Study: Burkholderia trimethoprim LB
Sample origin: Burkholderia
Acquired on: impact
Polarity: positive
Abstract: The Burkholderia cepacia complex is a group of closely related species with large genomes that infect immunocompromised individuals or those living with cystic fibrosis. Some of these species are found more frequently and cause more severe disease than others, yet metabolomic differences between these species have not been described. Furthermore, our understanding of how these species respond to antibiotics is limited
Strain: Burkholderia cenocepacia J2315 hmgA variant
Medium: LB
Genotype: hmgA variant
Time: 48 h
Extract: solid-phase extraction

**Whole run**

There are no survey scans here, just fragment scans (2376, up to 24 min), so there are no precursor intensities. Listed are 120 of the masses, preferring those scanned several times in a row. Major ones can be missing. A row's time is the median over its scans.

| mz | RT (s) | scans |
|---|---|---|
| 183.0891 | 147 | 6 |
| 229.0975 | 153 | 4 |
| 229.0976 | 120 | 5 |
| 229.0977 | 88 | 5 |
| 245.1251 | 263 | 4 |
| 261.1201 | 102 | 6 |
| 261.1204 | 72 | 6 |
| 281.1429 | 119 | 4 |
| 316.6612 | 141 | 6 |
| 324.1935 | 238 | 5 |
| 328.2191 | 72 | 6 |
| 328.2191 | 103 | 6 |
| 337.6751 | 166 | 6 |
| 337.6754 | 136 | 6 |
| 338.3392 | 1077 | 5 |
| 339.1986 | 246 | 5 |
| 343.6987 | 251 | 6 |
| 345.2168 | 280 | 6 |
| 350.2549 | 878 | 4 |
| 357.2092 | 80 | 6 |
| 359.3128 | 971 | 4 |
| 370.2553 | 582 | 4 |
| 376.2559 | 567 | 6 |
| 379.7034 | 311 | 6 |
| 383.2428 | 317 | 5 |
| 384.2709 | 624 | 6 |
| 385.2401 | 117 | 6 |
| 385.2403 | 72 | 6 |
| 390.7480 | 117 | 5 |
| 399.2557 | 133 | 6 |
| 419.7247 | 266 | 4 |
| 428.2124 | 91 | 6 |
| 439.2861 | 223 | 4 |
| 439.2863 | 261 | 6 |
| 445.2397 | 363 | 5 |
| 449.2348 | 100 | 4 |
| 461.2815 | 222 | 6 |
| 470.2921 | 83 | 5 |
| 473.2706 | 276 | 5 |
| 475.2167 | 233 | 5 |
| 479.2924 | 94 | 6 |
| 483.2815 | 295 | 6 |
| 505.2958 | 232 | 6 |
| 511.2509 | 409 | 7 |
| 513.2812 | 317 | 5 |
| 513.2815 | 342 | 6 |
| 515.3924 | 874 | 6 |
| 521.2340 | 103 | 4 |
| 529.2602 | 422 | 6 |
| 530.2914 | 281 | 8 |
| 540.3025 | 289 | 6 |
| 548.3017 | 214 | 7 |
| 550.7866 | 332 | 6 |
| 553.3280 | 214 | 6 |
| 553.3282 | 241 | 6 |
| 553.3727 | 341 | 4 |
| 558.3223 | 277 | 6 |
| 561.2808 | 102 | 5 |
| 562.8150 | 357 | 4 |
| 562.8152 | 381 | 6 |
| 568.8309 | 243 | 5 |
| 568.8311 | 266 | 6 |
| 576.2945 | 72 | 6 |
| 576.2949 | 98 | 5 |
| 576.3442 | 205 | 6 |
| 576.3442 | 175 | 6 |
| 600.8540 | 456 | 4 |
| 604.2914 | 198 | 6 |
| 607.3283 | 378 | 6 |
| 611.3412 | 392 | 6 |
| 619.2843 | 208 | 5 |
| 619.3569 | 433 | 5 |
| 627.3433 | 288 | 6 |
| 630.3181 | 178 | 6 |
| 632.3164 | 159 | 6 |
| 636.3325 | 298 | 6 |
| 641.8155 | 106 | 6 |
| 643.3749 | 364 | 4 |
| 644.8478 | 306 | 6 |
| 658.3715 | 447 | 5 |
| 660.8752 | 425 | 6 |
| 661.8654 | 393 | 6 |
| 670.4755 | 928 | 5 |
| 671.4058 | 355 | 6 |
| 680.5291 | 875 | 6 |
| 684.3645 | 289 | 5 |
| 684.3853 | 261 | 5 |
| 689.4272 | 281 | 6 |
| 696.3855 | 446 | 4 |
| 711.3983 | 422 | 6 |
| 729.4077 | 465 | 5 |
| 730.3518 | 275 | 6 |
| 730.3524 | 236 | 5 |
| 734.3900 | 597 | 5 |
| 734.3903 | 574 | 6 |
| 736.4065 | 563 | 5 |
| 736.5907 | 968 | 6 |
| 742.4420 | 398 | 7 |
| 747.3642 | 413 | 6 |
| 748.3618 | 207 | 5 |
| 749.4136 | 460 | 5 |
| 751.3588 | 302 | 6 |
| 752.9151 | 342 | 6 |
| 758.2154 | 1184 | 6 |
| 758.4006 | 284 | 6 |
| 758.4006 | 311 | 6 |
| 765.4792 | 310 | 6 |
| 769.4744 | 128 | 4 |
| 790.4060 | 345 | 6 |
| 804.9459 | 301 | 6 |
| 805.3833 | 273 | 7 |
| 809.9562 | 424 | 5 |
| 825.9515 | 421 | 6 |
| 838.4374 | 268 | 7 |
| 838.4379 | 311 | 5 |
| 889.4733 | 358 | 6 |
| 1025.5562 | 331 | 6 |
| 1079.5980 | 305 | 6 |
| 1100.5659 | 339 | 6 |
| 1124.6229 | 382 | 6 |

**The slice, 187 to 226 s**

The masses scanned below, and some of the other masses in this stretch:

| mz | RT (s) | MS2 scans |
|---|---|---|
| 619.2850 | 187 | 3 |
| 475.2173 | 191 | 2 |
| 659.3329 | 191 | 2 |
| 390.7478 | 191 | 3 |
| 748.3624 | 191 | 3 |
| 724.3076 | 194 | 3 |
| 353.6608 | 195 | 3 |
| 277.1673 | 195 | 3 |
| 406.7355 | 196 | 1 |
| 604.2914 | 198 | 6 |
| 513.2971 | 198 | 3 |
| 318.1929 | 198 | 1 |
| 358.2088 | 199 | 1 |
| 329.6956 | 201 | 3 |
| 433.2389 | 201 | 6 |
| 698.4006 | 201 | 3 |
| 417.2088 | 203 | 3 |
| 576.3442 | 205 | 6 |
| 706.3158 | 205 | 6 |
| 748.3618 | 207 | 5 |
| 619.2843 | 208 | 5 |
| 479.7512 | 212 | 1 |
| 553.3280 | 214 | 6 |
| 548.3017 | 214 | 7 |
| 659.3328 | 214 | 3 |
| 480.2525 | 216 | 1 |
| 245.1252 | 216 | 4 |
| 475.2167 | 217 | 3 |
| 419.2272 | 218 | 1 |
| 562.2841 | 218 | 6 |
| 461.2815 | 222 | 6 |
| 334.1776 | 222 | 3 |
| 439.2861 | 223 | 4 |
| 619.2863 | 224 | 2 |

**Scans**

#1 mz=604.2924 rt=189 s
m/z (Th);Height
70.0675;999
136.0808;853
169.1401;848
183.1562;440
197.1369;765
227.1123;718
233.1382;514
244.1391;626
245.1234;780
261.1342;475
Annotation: Ion formula C29H42N5O9+; adduct and structure open. A better scan would help confirm this.

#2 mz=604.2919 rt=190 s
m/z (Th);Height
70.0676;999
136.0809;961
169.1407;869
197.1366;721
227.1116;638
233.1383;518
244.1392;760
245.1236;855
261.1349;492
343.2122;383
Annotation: Ion formula probably C29H42N5O9+. A better scan would help confirm this.

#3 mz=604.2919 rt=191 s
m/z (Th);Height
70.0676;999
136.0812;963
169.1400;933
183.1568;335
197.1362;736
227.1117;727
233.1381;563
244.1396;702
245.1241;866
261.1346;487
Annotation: Ion formula probably C29H42N5O9+. A better scan would help confirm this.

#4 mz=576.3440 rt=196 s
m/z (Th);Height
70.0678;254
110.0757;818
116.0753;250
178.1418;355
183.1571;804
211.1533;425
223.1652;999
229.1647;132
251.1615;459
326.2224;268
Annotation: C28H46N7O6+; most likely C28H45N7O6 as [M+H]+. No structure assigned. Class: Polypeptides. A better scan would help confirm this.
Peak formulas, by exact mass: m/z 326.2224 C20H28N3O+

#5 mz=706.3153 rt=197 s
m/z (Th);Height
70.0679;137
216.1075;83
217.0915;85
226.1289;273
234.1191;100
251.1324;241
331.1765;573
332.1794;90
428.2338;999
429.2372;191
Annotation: Ion formula probably C32H48N7O9S+. A better scan would help confirm this.
Peak formulas, by exact mass: m/z 216.1075 C7H14N5O3+ | m/z 234.1191 C7H16N5O4+
Possible structures for C32H47N7O9S [M+H]+ (probability): CSCCC(N)C(=O)NC(Cc1ccccc1)C(=O)N1CCCC1C(=O)N1CCCC1C(=O)NC(CCC(N)=O)C(=O)NC(CO)C(=O)O (in silico) (0.12) | none of these (0.88)

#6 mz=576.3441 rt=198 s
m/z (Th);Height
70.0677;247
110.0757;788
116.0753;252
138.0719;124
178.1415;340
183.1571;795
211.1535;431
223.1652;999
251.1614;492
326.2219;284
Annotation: C28H46N7O6+; most likely C28H45N7O6 as [M+H]+. No structure assigned. A better scan would help confirm this.
Peak formulas, by exact mass: m/z 326.2219 C20H28N3O+

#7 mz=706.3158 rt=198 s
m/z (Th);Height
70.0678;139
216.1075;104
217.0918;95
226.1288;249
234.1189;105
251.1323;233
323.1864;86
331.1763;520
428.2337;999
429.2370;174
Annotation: Ion formula probably C32H48N7O9S+. A better scan would help confirm this.
Peak formulas, by exact mass: m/z 216.1075 C7H14N5O3+ | m/z 217.0918 C7H13N4O4+ | m/z 234.1189 C7H16N5O4+
Possible structures for C32H47N7O9S [M+H]+ (probability): CSCCC(N)C(=O)NC(Cc1ccccc1)C(=O)N1CCCC1C(=O)N1CCCC1C(=O)NC(CCC(N)=O)C(=O)NC(CO)C(=O)O (in silico) (0.10) | none of these (0.90)

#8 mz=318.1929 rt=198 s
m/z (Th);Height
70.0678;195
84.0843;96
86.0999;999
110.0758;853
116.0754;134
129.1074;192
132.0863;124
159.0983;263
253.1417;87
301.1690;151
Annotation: Ion formula probably C15H28NO6+. This spectrum alone may not be enough to confirm it. Much of the strong signal is not assigned to this ion.

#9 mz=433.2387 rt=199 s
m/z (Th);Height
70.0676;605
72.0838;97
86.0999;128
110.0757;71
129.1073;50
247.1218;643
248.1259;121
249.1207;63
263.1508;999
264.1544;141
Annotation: Ion formula probably C20H34N4NaO5+. Another ion of the same compound would help confirm this.
Peak formulas, by exact mass: m/z 247.1218 C17H15N2+ | m/z 263.1508 C13H19N4O2+ loss of C7H15NaO3

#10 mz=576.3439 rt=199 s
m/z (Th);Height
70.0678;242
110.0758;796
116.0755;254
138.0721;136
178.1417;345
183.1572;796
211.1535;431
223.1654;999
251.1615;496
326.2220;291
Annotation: Ion formula probably C28H46N7O6+. A better scan would help confirm this.
Peak formulas, by exact mass: m/z 326.2220 C20H28N3O+

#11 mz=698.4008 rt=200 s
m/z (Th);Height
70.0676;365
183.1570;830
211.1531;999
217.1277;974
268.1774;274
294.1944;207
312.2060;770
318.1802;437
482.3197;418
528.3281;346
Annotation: C32H56N7O10+; most likely C32H55N7O10 as [M+H]+. No structure assigned. A better scan would help confirm this.
Peak formulas, by exact mass: m/z 312.2060 C19H26N3O+ | m/z 318.1802 C17H24N3O3+

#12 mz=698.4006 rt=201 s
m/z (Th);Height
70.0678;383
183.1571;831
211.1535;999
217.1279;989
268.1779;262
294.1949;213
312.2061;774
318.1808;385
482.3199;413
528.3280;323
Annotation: Ion formula probably C32H56N7O10+. A better scan would help confirm this.
Peak formulas, by exact mass: m/z 294.1949 C19H24N3+ | m/z 312.2061 C19H26N3O+ | m/z 318.1808 C17H24N3O3+

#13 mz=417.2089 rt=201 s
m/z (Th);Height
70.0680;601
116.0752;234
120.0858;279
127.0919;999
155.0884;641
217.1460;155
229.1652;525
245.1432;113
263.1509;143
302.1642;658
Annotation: Ion formula probably C21H29N4O5+. A better scan would help confirm this. Much of the strong signal is not assigned to this ion.

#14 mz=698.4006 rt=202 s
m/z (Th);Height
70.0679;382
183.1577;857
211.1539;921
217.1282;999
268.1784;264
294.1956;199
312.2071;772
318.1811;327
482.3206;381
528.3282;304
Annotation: Ion formula probably C32H56N7O10+. A better scan would help confirm this.
Peak formulas, by exact mass: m/z 217.1282 C8H17N4O3+ | m/z 294.1956 C19H24N3+ | m/z 312.2071 C19H26N3O+ | m/z 318.1811 C17H24N3O3+

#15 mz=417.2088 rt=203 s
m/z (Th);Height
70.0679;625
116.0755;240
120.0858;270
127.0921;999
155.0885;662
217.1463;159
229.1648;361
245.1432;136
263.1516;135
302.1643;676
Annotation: Ion formula probably C21H29N4O5+. A better scan would help confirm this.

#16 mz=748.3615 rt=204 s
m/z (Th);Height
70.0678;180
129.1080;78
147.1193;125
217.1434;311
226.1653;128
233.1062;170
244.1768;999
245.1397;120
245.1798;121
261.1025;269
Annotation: Ion formula probably C35H54N7O9S+. A better scan would help confirm this.
Peak formulas, by exact mass: m/z 147.1193 C8H19S+ | m/z 226.1653 C10H20N5O+ | m/z 244.1768 C10H22N5O2+
Possible structures for C35H53N7O9S [M+H]+ (probability): CSCCC(NC(=O)C(N)CCC(=O)O)C(=O)N1CCCC1C(=O)NC(Cc1ccccc1)C(=O)N1CCCC1C(=O)NC(CCCCN)C(=O)O (0.47) | none of these (0.53)

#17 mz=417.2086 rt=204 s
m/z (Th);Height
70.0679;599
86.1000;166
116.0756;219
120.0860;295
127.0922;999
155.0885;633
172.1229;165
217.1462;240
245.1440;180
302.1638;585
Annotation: Ion formula probably C21H29N4O5+. A better scan would help confirm this. Much of the strong signal is not assigned to this ion.

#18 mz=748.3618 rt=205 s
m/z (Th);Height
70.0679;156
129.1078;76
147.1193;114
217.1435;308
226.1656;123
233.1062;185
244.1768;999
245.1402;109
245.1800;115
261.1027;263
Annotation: Ion formula probably C35H54N7O9S+. A better scan would help confirm this.
Peak formulas, by exact mass: m/z 147.1193 C8H19S+ | m/z 226.1656 C10H20N5O+ | m/z 244.1768 C10H22N5O2+
Possible structures for C35H53N7O9S [M+H]+ (probability): CSCCC(NC(=O)C(N)CCC(=O)O)C(=O)N1CCCC1C(=O)NC(Cc1ccccc1)C(=O)N1CCCC1C(=O)NC(CCCCN)C(=O)O (0.47) | none of these (0.53)

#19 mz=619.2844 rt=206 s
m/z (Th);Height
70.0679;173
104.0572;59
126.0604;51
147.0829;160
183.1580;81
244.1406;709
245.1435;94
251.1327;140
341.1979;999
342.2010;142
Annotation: C29H43N6O7S+; most likely C29H42N6O7S as [M+H]+. No structure assigned. A better scan would help confirm this.
Peak formulas, by exact mass: m/z 147.0829 C7H15OS+ | m/z 244.1406 C9H18N5O3+
Possible structures for C29H42N6O7S [M+H]+ (probability): CSCCC(N)C(=O)NC(Cc1ccccc1)C(=O)N1CCCC1C(=O)N1CCCC1C(=O)NC(CCC(N)=O)C(=O)O (in silico) (0.16) | none of these (0.84)

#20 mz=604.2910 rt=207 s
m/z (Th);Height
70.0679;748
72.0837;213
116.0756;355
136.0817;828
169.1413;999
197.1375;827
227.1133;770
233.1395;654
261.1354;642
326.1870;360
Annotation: Ion formula probably C29H42N5O9+. A better scan would help confirm this.
Peak formulas, by exact mass: m/z 261.1354 C13H17N4O2+
Possible structures for C29H41N5O9 [M+H]+ (probability): beta-casochemotide-1, CC(C)C(NC(=O)C1CCCN1C(=O)C(N)Cc1ccc(O)cc1)C(=O)NC(CCC(=O)O)C(=O)N1CCCC1C(=O)O (0.34) | none of these (0.66)

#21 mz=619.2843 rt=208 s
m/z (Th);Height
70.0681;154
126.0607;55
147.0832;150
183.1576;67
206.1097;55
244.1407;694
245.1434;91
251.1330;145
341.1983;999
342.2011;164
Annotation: Ion formula probably C29H43N6O7S+. A better scan would help confirm this.
Peak formulas, by exact mass: m/z 147.0832 C7H15OS+ | m/z 244.1407 C9H18N5O3+
Possible structures for C29H42N6O7S [M+H]+ (probability): CSCCC(N)C(=O)NC(Cc1ccccc1)C(=O)N1CCCC1C(=O)N1CCCC1C(=O)NC(CCC(N)=O)C(=O)O (in silico) (0.14) | none of these (0.86)

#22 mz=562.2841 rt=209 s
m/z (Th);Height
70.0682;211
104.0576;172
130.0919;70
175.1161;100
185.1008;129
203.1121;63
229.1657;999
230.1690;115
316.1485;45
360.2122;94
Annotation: C24H44N5O8S+; most likely C24H43N5O8S as [M+H]+. No structure assigned. A better scan would help confirm this.
Peak formulas, by exact mass: m/z 175.1161 C9H19OS+ | m/z 185.1008 C10H17OS+ | m/z 203.1121 C7H15N4O3+ | m/z 360.2122 C16H30N3O6+

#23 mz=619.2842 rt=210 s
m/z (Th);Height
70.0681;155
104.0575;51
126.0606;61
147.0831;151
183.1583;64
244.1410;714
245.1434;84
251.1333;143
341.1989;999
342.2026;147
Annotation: C29H43N6O7S+; most likely C29H42N6O7S as [M+H]+. No structure assigned. A better scan would help confirm this.
Peak formulas, by exact mass: m/z 147.0831 C7H15OS+ | m/z 244.1410 C9H18N5O3+
Possible structures for C29H42N6O7S [M+H]+ (probability): CSCCC(N)C(=O)NC(Cc1ccccc1)C(=O)N1CCCC1C(=O)N1CCCC1C(=O)NC(CCC(N)=O)C(=O)O (in silico) (0.16) | none of these (0.84)

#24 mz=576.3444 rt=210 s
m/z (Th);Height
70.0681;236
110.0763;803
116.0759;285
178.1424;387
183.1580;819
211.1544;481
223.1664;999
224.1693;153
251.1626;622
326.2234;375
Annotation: C28H46N7O6+; most likely C28H45N7O6 as [M+H]+. No structure assigned. A better scan would help confirm this.
Peak formulas, by exact mass: m/z 211.1544 C10H19N4O+ | m/z 326.2234 C20H28N3O+
Possible structures for C28H45N7O6 [M+H]+ (probability): CC(C)CC(NC(=O)C1CCCN1C(=O)C(CC(C)C)NC(=O)C(N)Cc1cnc[nH]1)C(=O)N1CCCC1C(=O)O (0.27) | CC(C)CC(N)C(=O)NC(Cc1cnc[nH]1)C(=O)N1CCCC1C(=O)NC(CC(C)C)C(=O)N1CCCC1C(=O)O (in silico) (0.03) | none of these (0.70)

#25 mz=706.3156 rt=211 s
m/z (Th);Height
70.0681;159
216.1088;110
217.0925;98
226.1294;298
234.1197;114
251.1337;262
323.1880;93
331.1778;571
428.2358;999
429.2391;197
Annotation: C32H48N7O9S+; most likely C32H47N7O9S as [M+H]+. No structure assigned. A better scan would help confirm this.
Peak formulas, by exact mass: m/z 216.1088 C7H14N5O3+ | m/z 217.0925 C7H13N4O4+ | m/z 234.1197 C7H16N5O4+
Possible structures for C32H47N7O9S [M+H]+ (probability): CSCCC(N)C(=O)NC(Cc1ccccc1)C(=O)N1CCCC1C(=O)N1CCCC1C(=O)NC(CCC(N)=O)C(=O)NC(CO)C(=O)O (in silico) (0.13) | none of these (0.87)

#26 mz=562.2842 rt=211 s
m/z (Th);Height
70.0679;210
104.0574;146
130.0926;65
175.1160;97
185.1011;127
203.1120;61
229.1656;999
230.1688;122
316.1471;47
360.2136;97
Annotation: C24H44N5O8S+; most likely C24H43N5O8S as [M+H]+. No structure assigned. A better scan would help confirm this.
Peak formulas, by exact mass: m/z 175.1160 C9H19OS+ | m/z 203.1120 C7H15N4O3+

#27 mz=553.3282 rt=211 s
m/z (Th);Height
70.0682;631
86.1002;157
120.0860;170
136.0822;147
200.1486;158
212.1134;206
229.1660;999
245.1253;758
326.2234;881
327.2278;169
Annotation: C26H45N6O7+; most likely C26H44N6O7 as [M+H]+. No structure assigned. A better scan would help confirm this.
Peak formulas, by exact mass: m/z 200.1486 C8H18N5O+ | m/z 245.1253 C9H17N4O4+ | m/z 326.2234 C20H28N3O+

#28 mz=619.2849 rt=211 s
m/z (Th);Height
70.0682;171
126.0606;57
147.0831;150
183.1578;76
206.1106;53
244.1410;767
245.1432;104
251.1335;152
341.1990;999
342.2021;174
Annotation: Ion formula probably C29H43N6O7S+. A better scan would help confirm this.
Peak formulas, by exact mass: m/z 147.0831 C7H15OS+ | m/z 244.1410 C9H18N5O3+

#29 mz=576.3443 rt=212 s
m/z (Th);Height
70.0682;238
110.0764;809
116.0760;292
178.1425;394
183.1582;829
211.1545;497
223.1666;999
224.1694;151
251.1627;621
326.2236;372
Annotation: C28H46N7O6+; most likely C28H45N7O6 as [M+H]+. No structure assigned. Class: Polypeptides. A better scan would help confirm this.
Peak formulas, by exact mass: m/z 211.1545 C10H19N4O+ | m/z 326.2236 C20H28N3O+

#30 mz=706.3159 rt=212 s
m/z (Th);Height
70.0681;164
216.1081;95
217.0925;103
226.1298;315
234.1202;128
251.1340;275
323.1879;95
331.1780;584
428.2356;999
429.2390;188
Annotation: Ion formula probably C32H48N7O9S+. A better scan would help confirm this.
Peak formulas, by exact mass: m/z 216.1081 C7H14N5O3+ | m/z 217.0925 C7H13N4O4+ | m/z 234.1202 C7H16N5O4+
Possible structures for C32H47N7O9S [M+H]+ (probability): CSCCC(N)C(=O)NC(Cc1ccccc1)C(=O)N1CCCC1C(=O)N1CCCC1C(=O)NC(CCC(N)=O)C(=O)NC(CO)C(=O)O (in silico) (0.12) | none of these (0.88)

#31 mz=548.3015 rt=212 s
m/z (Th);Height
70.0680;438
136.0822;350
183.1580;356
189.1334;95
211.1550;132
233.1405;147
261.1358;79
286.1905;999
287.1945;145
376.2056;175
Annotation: Ion formula probably C25H43N5NaO7+. Another ion of the same compound would help confirm this.
Peak formulas, by exact mass: m/z 189.1334 C7H17N4O2+ | m/z 211.1550 C10H19N4O+ | m/z 233.1405 C12H17N4O+

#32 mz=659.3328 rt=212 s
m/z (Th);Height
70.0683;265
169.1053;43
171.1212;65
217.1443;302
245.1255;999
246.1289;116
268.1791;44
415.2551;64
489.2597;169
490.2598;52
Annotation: Ion formula probably C32H47N6O9+. A better scan would help confirm this.
Peak formulas, by exact mass: m/z 268.1791 C17H22N3+
Possible structures for C32H46N6O9 [M+H]+ (probability): CC(NC(=O)C(N)C(C)C)C(=O)N1CCCC1C(=O)NC(Cc1ccccc1)C(=O)N1CCCC1C(=O)NC(CCC(=O)O)C(=O)O (0.45) | none of these (0.55)

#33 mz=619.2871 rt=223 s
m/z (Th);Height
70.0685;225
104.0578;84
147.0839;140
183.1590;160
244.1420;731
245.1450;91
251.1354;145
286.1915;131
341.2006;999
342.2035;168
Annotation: C29H43N6O7S+; most likely C29H42N6O7S as [M+H]+. No structure assigned. A better scan would help confirm this.
Peak formulas, by exact mass: m/z 147.0839 C7H15OS+ | m/z 251.1354 C8H19N4O5+ | m/z 286.1915 C17H24N3O+
Possible structures for C29H42N6O7S [M+H]+ (probability): CSCCC(N)C(=O)NC(Cc1ccccc1)C(=O)N1CCCC1C(=O)N1CCCC1C(=O)NC(CCC(N)=O)C(=O)O (in silico) (0.13) | none of these (0.87)

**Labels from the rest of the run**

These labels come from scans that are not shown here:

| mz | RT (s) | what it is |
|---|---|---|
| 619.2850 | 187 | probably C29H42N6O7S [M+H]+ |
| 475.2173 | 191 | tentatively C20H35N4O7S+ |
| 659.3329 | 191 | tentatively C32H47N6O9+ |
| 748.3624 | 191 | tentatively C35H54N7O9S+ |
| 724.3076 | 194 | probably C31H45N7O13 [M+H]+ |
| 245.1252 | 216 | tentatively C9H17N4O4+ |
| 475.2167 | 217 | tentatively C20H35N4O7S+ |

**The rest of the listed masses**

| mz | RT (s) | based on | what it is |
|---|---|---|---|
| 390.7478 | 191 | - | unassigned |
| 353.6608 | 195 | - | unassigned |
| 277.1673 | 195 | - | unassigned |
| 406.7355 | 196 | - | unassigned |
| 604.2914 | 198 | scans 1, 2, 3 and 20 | probably C29H42N5O9+ |
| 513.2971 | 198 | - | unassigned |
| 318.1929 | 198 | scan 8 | tentatively C15H28NO6+ (the spectrum may be mixed) |
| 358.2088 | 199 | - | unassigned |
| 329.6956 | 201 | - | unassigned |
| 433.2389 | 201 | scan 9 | tentatively C20H34N4NaO5+ |
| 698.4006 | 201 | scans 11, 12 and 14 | probably C32H55N7O10 [M+H]+ |
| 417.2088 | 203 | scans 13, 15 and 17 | tentatively C21H29N4O5+ (the spectrum may be mixed) |
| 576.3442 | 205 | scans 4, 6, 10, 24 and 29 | probably C28H45N7O6 [M+H]+ |
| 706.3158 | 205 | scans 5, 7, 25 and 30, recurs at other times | probably C32H47N7O9S [M+H]+ (perhaps background, or a peak's tail) |
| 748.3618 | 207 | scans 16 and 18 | tentatively C35H54N7O9S+ |
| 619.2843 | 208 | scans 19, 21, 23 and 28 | probably C29H42N6O7S [M+H]+ |
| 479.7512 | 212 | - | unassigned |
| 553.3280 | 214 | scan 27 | probably C26H44N6O7 [M+H]+ |
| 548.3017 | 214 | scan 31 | tentatively C25H43N5NaO7+ |
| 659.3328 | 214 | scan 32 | tentatively C32H47N6O9+ |
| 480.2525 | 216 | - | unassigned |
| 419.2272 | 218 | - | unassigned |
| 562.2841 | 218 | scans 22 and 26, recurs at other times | probably C24H43N5O8S [M+H]+ (perhaps background, or a peak's tail) |
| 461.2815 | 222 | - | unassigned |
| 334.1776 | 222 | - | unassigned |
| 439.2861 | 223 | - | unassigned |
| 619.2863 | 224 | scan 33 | probably C29H42N6O7S [M+H]+ |